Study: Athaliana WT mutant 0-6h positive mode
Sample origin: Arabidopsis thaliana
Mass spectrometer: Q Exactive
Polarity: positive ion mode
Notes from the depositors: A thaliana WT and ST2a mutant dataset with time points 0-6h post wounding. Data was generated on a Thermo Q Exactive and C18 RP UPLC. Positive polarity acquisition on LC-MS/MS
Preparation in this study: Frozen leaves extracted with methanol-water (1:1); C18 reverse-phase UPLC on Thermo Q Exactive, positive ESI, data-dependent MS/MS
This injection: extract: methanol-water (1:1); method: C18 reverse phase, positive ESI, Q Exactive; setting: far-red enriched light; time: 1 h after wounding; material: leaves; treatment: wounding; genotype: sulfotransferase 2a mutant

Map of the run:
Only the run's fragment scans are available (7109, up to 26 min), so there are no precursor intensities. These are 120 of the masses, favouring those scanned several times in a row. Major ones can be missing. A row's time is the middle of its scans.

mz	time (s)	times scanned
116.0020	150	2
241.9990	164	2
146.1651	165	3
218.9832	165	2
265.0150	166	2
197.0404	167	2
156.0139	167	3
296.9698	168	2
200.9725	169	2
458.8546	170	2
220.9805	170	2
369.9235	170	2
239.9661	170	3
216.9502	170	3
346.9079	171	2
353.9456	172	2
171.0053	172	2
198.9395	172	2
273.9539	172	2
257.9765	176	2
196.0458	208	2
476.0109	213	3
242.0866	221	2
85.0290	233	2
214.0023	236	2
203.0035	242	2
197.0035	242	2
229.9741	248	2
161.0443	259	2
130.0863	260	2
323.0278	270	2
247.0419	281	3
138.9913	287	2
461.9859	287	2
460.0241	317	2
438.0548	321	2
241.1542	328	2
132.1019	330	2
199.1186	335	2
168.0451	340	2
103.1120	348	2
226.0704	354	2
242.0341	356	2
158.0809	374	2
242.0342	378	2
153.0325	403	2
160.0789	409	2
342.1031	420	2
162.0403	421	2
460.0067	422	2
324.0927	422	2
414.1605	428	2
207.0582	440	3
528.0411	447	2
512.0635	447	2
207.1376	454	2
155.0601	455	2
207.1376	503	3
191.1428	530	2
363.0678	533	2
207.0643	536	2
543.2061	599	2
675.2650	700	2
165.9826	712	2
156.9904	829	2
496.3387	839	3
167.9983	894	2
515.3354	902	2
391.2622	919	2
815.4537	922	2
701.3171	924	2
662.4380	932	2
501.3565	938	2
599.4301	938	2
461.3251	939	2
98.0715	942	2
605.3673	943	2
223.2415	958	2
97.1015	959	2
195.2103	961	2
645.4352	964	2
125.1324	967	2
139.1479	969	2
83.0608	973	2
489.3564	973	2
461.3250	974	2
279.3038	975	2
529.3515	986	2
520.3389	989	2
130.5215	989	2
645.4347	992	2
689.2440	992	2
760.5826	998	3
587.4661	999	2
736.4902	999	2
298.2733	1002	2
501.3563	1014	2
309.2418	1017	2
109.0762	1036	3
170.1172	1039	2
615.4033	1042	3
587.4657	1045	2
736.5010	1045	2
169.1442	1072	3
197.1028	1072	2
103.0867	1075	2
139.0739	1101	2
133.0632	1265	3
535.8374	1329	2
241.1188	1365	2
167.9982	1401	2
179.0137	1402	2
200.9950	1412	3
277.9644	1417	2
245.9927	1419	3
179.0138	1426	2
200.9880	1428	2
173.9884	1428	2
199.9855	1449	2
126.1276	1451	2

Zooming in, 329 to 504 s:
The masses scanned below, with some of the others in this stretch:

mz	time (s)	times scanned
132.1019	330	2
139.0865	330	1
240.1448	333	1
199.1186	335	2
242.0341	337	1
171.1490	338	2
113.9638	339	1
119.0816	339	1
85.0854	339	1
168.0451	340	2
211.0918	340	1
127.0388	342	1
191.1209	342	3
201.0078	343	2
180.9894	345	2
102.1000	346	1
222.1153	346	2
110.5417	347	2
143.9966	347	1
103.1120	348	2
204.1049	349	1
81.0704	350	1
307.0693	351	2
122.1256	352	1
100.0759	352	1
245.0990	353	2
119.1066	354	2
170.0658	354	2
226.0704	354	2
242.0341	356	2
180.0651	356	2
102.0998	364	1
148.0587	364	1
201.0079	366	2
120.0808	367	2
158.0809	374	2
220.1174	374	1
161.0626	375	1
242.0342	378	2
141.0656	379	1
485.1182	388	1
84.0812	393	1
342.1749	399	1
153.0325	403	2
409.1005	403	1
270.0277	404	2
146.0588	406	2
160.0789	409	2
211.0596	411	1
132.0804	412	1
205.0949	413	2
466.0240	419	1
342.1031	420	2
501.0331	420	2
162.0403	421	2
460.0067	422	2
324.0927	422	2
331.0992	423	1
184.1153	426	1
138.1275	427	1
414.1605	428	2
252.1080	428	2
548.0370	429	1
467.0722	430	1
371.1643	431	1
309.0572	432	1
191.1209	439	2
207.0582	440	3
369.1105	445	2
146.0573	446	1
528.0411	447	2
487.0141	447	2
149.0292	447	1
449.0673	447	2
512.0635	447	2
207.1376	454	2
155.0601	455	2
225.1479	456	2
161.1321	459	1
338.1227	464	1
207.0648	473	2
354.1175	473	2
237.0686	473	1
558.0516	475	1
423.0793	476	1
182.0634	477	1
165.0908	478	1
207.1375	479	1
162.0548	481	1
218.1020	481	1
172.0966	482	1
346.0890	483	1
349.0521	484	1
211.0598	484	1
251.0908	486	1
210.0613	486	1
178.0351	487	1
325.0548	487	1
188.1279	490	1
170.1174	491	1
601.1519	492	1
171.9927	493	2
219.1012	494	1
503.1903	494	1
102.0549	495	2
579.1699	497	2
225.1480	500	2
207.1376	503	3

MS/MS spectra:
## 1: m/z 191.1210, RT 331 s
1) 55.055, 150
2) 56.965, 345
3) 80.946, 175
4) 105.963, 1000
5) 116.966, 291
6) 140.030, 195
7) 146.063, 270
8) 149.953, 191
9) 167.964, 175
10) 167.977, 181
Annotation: Precursor loses C2H7N to 146.063. Low-mass fragments fit 55.055 C4H7+. No formula scored well. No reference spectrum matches.

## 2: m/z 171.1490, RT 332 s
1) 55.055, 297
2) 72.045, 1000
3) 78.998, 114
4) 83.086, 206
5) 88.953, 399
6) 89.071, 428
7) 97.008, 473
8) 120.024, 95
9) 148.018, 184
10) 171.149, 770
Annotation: Ion C9H19N2O+, likely [M+H]+ of C9H18N2O; structure open.
Chance of each structure for C9H18N2O [M+H]+: 3-Cyclohexyl-1,1-dimethylurea, CN(C)C(=O)NC1CCCCC1: 49%; other: 51%

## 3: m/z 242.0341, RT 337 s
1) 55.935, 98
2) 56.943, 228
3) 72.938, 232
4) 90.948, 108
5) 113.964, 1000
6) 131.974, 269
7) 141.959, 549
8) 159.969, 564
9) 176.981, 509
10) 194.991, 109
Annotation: Likely inorganic or metal-containing ion.

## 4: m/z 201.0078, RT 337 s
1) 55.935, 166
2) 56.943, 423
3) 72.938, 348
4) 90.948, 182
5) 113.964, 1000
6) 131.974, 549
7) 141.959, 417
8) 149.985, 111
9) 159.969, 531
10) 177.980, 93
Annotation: Likely inorganic or metal-containing ion.

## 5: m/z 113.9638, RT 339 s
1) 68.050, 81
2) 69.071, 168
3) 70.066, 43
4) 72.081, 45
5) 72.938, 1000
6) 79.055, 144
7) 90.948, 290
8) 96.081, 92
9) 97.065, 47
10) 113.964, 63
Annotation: Likely iron adduct ion: FeC2H4NO+.

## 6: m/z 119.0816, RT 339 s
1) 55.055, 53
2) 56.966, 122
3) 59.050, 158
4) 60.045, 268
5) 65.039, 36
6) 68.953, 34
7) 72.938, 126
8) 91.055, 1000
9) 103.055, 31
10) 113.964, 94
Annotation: Tentative composition C4H11N2O2+. Some main peaks are unassigned, so the spectrum may be mixed.

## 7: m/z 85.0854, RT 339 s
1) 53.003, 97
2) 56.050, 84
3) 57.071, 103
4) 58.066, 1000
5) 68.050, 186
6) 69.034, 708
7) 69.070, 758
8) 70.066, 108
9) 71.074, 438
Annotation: No formula scored well. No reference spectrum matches.

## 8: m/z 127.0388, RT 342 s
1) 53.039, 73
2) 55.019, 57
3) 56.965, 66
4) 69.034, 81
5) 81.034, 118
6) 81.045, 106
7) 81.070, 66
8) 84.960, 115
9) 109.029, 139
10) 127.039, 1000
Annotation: Precursor loses H2O to 109.029, CH2O2 to 81.034, C2H2O3 to 53.039. Low-mass fragments fit 109.029 C6H5O2+, 81.045 C4H5N2+, 81.034 C5H5O+, 69.034 C4H5O+, 53.039 C4H5+. No formula scored well. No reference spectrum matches.

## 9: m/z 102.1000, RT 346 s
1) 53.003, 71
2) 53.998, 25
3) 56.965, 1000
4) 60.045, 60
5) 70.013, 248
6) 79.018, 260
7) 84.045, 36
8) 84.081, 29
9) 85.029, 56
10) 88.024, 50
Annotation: No formula scored well. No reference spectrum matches.

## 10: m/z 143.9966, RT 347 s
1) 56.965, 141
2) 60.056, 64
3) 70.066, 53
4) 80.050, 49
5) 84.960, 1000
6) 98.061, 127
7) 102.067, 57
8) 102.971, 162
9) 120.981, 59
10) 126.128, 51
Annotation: Likely inorganic or metal-containing ion.

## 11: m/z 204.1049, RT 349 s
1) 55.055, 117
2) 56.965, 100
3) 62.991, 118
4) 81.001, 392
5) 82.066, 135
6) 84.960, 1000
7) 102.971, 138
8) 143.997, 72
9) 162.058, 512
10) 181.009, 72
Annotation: Precursor loses C3H6 to 162.058. Low-mass fragments fit 82.066 C5H8N+, 55.055 C4H7+. No formula scored well. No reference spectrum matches.

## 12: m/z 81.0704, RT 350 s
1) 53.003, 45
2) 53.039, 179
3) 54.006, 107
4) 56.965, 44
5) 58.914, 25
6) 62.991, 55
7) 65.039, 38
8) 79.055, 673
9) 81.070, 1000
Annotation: Precursor loses C2H4 to 53.039. Low-mass fragments fit 79.055 C6H7+, 65.039 C5H5+, 53.039 C4H5+. No formula scored well. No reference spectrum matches.

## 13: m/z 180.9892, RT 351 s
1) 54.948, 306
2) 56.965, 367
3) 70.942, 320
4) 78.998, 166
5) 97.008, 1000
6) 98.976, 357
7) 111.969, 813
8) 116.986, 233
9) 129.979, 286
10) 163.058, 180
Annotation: No formula scored well. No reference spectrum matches.

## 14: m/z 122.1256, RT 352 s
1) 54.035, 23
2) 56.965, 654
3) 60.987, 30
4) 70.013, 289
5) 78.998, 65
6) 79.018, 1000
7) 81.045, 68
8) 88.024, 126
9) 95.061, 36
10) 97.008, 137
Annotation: No formula scored well. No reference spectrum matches.

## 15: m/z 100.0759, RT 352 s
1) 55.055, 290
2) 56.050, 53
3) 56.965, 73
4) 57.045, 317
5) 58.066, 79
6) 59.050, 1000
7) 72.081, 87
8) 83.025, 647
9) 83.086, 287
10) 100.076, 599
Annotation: Precursor loses CH3NO to 55.055. Tentative composition C5H10NO+.

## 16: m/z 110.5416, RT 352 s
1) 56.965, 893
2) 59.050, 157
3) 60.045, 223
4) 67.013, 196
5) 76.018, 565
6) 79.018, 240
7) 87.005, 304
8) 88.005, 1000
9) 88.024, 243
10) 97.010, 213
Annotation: No formula scored well. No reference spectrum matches.

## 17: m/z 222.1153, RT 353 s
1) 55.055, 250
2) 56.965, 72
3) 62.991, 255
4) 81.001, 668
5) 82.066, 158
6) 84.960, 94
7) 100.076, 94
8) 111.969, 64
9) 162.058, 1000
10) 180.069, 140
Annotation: Precursor loses C3H6 to 180.069. Tentative composition C9H20NO3S+.

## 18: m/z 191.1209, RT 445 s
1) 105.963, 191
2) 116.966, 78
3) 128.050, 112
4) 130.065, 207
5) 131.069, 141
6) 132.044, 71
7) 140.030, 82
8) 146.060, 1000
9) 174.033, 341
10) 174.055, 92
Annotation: No formula scored well. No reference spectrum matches.

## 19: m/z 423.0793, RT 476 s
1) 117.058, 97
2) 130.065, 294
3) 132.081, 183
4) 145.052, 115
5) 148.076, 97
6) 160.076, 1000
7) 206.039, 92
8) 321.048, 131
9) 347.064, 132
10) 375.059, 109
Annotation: Best formula C14H11FN8O7 as [M+H]+; not identified further.

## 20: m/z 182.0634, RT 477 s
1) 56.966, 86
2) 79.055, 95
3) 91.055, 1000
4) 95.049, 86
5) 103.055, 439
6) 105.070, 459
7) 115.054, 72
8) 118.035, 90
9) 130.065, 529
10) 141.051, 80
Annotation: Ion C9H12NOS+, likely [M+H]+ of C9H11NOS; structure open. Class: Benzene and substituted derivatives.
Chance of each structure for C9H11NOS [M+H]+: N-hydroxy-3-phenylpropanethioamide, ONC(=S)CCc1ccccc1: 30%; other: 70%

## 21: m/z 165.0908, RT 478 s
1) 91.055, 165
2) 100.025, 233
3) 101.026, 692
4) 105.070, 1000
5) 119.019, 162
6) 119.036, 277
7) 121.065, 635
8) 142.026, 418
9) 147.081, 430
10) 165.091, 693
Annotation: Ion formula C10H13O2+; adduct and structure open. Possibly formed in the source.

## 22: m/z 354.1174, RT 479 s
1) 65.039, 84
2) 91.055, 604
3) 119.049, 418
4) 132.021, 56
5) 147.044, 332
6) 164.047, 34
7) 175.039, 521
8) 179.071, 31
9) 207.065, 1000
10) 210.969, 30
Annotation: Ion formula C16H20NO8+; adduct and structure open.

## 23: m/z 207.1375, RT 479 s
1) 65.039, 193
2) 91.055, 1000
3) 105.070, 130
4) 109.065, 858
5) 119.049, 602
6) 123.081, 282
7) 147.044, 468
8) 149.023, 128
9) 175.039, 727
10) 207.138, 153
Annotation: Ion formula C13H19O2+; adduct and structure open.

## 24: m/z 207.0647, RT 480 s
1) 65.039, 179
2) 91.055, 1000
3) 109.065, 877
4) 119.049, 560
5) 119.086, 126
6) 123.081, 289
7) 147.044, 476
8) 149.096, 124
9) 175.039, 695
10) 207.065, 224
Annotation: Ion formula C11H11O4+; adduct and structure open. Class: Cinnamic acids and derivatives.

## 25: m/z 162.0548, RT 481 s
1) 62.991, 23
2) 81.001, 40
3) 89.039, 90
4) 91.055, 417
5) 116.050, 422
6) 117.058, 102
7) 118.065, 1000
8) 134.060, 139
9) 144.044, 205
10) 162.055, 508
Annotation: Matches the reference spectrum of Indole-3-carboxylic acid. Formula C9H7NO2, ion [M+H]+, structure O=C(O)c1c[nH]c2ccccc12.

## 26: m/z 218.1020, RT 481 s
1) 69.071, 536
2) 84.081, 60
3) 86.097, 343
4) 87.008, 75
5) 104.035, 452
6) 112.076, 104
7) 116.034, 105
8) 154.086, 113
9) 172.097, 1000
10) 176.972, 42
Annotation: Ion C9H16NO5+, likely [M+H]+ of C9H15NO5; structure open. Class: Carboxylic acids and derivatives.
Chance of each structure for C9H15NO5 [M+H]+: 2-[(2-carboxyacetyl)amino]-3-methylpentanoic acid, CCC(C)C(NC(=O)CC(=O)O)C(=O)O (in silico): 19%; other: 81%

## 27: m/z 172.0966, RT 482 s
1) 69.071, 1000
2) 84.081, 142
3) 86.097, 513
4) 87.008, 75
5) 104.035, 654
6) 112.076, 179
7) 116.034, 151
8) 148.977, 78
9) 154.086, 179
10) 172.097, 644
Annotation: Ion formula C8H14NO3+; adduct and structure open. Possibly formed in the source.

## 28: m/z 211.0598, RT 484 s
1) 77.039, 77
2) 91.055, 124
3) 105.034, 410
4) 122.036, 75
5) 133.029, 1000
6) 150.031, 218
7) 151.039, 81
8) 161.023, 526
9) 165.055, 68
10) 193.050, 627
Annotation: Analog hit: IsoFerulic acid | COc1ccc(C=CC(=O)O)cc1O | [M+H]+ | delta +15.9949 | +O. 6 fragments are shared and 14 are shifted. That gives C10H10O5 ([M+H]+). Likely change: an extra oxygen (hydroxylated or oxidized form). The formula is firmer than the structure.

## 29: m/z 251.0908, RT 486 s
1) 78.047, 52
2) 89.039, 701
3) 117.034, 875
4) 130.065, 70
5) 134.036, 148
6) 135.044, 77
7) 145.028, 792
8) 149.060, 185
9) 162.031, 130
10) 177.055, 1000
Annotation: Ion C13H15O5+, likely [M+H]+ of C13H14O5; structure open. Class: Cinnamic acids and derivatives.
Chance of each structure for C13H14O5 [M+H]+: COC(=O)C=Cc1ccc(OC(C)=O)c(OC)c1: 6%; 2-oxopropyl 3-(4-hydroxy-3-methoxyphenyl)prop-2-enoate, COc1cc(C=CC(=O)OCC(C)=O)ccc1O: 4%; COc1cc(C=CC(=O)OCC2CO2)ccc1O: 4%; other: 86%

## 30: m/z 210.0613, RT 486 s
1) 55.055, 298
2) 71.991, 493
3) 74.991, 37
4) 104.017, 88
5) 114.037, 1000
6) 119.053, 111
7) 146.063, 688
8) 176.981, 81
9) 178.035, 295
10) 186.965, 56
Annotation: Ion C7H16NO2S2+, likely [M+H]+ of C7H15NO2S2; structure open.

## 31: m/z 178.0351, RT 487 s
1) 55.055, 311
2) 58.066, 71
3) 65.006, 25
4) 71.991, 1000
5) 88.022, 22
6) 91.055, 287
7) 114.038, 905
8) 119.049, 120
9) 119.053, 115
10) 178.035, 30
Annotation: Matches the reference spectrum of sulforaphane. Formula C6H11NOS2, ion [M+H]+, structure S=C=NCCCCS(C)=O.

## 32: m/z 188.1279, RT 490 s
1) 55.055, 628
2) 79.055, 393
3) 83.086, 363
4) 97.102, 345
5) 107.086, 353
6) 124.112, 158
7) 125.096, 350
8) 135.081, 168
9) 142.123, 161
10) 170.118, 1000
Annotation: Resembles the [M+H]+ spectrum of Azelaic acid (O=C(O)CCCCCCCC(=O)O, m/z 189.1121); the precursor differs by +HN -O. (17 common, 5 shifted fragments) Formula C9H17NO3, [M+H]+. The scaffold is a hypothesis.

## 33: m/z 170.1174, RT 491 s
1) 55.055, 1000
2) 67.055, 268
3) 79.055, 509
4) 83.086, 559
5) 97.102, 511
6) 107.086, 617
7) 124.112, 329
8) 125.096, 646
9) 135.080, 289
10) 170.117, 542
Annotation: Elutes with scan 32, and the two masses fit one molecule, C9H17NO3, as [M+H]+ there and [M+H-H2O]+ here. The ion is then C9H16NO2+.

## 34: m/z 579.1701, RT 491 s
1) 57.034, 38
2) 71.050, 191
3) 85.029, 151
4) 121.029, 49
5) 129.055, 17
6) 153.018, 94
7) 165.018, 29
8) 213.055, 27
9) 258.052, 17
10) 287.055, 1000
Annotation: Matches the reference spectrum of Kaempferitrin. Formula C27H30O14, ion [M+H]+, structure CC1OC(Oc2cc(O)c3c(=O)c(OC4OC(C)C(O)C(O)C4O)c(-c4ccc(O)cc4)oc3c2)C(O)C(O)C1O. Regioisomers cannot be ruled out by MS2. Belongs to Phenylpropanoids and polyketides > Flavonoids.

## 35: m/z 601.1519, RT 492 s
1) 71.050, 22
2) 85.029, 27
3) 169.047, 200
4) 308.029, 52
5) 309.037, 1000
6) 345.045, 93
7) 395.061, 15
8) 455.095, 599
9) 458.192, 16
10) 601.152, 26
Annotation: Comes out with scan 34, and the two masses fit one molecule, C27H30O14, as [M+H]+ there and [M+Na]+ here. [M+Na]+ of C27H30O14: Kaempferitrin, CC1OC(Oc2cc(O)c3c(=O)c(OC4OC(C)C(O)C(O)C4O)c(-c4ccc(O)cc4)oc3c2)C(O)C(O)C1O, or an isomer much like it. Class: Flavonoids.
Chance of each structure for C27H30O14 [M+Na]+: Kaempferitrin, CC1OC(Oc2cc(O)c3c(=O)c(OC4OC(C)C(O)C(O)C4O)c(-c4ccc(O)cc4)oc3c2)C(O)C(O)C1O: 19%; CC(O)C1OC(Oc2c(-c3ccc(O)cc3)oc3cc(OC4OC(C)C(O)C(O)C4O)cc(O)c3c2=O)C(O)C1O: 4%; other: 77%

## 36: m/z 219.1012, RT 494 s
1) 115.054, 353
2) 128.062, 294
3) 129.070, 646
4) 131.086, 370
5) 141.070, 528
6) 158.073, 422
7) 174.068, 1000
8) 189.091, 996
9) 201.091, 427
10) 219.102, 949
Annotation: Ion formula C13H15O3+; adduct and structure open.

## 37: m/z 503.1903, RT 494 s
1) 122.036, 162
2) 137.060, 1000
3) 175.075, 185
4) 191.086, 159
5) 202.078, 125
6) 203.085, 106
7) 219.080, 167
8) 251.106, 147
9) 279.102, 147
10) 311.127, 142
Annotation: Ion formula C26H31O10+; adduct and structure open. Class: 2-arylbenzofuran flavonoids.

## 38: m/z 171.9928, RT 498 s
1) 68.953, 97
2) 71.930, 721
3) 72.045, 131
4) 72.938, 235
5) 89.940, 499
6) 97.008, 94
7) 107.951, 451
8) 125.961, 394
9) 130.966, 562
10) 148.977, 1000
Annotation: Likely inorganic or metal-containing ion.

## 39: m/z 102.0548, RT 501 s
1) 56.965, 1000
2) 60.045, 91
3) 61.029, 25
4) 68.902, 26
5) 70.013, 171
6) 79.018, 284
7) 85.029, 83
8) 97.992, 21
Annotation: Tentative composition C4H8NO2+. Some main peaks are unassigned, so the spectrum may be mixed.

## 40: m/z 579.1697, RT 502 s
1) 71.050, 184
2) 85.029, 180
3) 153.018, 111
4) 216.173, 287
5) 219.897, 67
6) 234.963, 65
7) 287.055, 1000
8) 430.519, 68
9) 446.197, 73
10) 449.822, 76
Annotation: [M+H]+ of C27H30O14; probably Kaempferitrin, CC1OC(Oc2cc(O)c3c(=O)c(OC4OC(C)C(O)C(O)C4O)c(-c4ccc(O)cc4)oc3c2)C(O)C(O)C1O or a near isomer. Class: Flavonoids.
Chance of each structure for C27H30O14 [M+H]+: Kaempferitrin, CC1OC(Oc2cc(O)c3c(=O)c(OC4OC(C)C(O)C(O)C4O)c(-c4ccc(O)cc4)oc3c2)C(O)C(O)C1O: 19%; CC1OC(OC2C(O)C(C)OC(Oc3c(-c4ccc(O)cc4)oc4cc(O)cc(O)c4c3=O)C2O)C(O)C(O)C1O: 9%; CC1OC(OC2C(O)C(C)OC(Oc3cc(O)c4c(=O)cc(-c5ccc(O)c(O)c5)oc4c3)C2O)C(O)C(O)C1O: 7%; CC1OC(OC2C(Oc3c(-c4ccc(O)cc4)oc4cc(O)cc(O)c4c3=O)OC(C)C(O)C2O)C(O)C(O)C1O: 7%; CC1OC(OC2C(C)OC(Oc3c(-c4ccc(O)cc4)oc4cc(O)cc(O)c4c3=O)C(O)C2O)C(O)C(O)C1O: 4%; other: 54%

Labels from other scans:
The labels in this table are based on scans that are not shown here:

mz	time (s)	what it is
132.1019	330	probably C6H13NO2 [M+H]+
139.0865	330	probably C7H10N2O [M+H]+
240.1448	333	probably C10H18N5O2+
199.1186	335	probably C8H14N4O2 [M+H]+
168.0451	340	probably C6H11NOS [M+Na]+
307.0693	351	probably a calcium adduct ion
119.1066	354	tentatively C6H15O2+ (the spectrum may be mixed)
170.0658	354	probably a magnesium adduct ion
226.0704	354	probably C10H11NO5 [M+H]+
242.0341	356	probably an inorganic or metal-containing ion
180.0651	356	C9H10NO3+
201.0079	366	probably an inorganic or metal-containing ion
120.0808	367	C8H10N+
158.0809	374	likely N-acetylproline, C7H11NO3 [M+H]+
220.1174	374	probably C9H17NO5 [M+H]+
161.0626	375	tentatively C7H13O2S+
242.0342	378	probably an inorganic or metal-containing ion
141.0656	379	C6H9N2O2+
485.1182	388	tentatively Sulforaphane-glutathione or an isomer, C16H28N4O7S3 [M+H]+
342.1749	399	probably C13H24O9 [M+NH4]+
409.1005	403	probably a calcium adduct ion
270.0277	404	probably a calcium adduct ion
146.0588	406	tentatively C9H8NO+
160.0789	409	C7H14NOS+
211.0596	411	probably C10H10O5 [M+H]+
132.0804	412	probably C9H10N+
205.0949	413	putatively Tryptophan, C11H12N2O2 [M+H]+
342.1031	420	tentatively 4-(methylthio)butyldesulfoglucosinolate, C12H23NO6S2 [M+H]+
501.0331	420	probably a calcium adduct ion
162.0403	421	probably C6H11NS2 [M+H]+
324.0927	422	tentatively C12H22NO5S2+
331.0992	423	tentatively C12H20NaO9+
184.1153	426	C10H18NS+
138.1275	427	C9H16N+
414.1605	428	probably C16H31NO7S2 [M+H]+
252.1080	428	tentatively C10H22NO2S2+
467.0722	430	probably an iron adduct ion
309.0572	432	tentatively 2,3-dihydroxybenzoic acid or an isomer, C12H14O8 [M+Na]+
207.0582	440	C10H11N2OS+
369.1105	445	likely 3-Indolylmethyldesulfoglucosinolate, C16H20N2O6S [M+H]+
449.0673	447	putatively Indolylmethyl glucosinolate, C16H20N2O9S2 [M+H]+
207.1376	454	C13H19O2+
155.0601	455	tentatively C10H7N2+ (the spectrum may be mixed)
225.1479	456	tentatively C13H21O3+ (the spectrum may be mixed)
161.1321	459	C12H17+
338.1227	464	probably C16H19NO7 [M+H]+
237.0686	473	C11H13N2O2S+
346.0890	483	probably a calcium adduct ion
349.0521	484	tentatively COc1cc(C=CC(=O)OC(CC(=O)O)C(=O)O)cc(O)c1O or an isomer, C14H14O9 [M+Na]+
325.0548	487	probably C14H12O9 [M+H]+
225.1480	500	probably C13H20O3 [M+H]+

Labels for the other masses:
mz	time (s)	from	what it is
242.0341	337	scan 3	probably an inorganic or metal-containing ion
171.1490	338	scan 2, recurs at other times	probably C9H18N2O [M+H]+ (perhaps background, or a peak's tail)
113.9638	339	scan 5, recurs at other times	probably an iron adduct ion (perhaps background, or a peak's tail)
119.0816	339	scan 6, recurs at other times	tentatively C4H11N2O2+ (the spectrum may be mixed) (perhaps background, or a peak's tail)
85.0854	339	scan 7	unknown
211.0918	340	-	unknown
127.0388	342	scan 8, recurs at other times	unknown (perhaps background, or a peak's tail)
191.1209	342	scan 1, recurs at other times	unknown (perhaps background, or a peak's tail)
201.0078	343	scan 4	probably an inorganic or metal-containing ion
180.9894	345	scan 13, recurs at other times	unknown (perhaps background, or a peak's tail)
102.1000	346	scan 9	unknown
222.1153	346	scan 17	tentatively C9H20NO3S+
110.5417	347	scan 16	unknown
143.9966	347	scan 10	probably an inorganic or metal-containing ion
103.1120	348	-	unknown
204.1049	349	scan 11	unknown
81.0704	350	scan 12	unknown
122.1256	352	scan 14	unknown
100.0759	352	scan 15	tentatively C5H10NO+
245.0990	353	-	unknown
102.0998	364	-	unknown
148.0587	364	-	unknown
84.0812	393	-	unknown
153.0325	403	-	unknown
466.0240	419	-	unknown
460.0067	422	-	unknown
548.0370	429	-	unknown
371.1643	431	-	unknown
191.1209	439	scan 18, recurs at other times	unknown (perhaps background, or a peak's tail)
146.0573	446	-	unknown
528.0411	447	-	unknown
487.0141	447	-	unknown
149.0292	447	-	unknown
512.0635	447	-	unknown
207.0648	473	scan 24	C11H11O4+
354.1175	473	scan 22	C16H20NO8+
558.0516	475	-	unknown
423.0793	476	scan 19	probably C14H11FN8O7 [M+H]+
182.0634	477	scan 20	probably C9H11NOS [M+H]+
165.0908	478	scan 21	C10H13O2+
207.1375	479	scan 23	C13H19O2+
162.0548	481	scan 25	putatively Indole-3-carboxylic acid, C9H7NO2 [M+H]+
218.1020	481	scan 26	probably C9H15NO5 [M+H]+
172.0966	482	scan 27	C8H14NO3+
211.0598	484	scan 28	probably C10H10O5 [M+H]+
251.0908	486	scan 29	probably C13H14O5 [M+H]+
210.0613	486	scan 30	probably C7H15NO2S2 [M+H]+
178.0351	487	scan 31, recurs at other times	putatively sulforaphane, C6H11NOS2 [M+H]+ (perhaps background, or a peak's tail)
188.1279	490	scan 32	probably C9H17NO3 [M+H]+
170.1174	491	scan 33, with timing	probably [M+H-H2O]+ of the molecule that gives 188.1279 (C9H17NO3)
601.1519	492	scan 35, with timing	probably [M+Na]+ of the molecule that gives 579.1699 (putatively Kaempferitrin or an isomer)
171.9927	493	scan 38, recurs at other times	probably an inorganic or metal-containing ion (perhaps background, or a peak's tail)
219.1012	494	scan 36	C13H15O3+
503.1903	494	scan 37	C26H31O10+
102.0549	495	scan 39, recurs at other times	tentatively C4H8NO2+ (the spectrum may be mixed) (perhaps background, or a peak's tail)
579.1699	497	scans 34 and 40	putatively Kaempferitrin or an isomer, C27H30O14 [M+H]+
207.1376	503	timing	probably [M+H-H2O]+ of the molecule that gives 225.1480 (C13H20O3)

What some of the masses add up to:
- At 490 s, 2 masses probably come from one molecule, C9H17NO3: 188.1279 [M+H]+ and 170.1174 [M+H-H2O]+.
- At 497 s, 2 masses probably come from one molecule, putatively Kaempferitrin or an isomer (C27H30O14): 579.1699 [M+H]+ and 601.1519 [M+Na]+.
- At 500 s, 2 masses probably come from one molecule, C13H20O3: 225.1480 [M+H]+ and 207.1376 [M+H-H2O]+.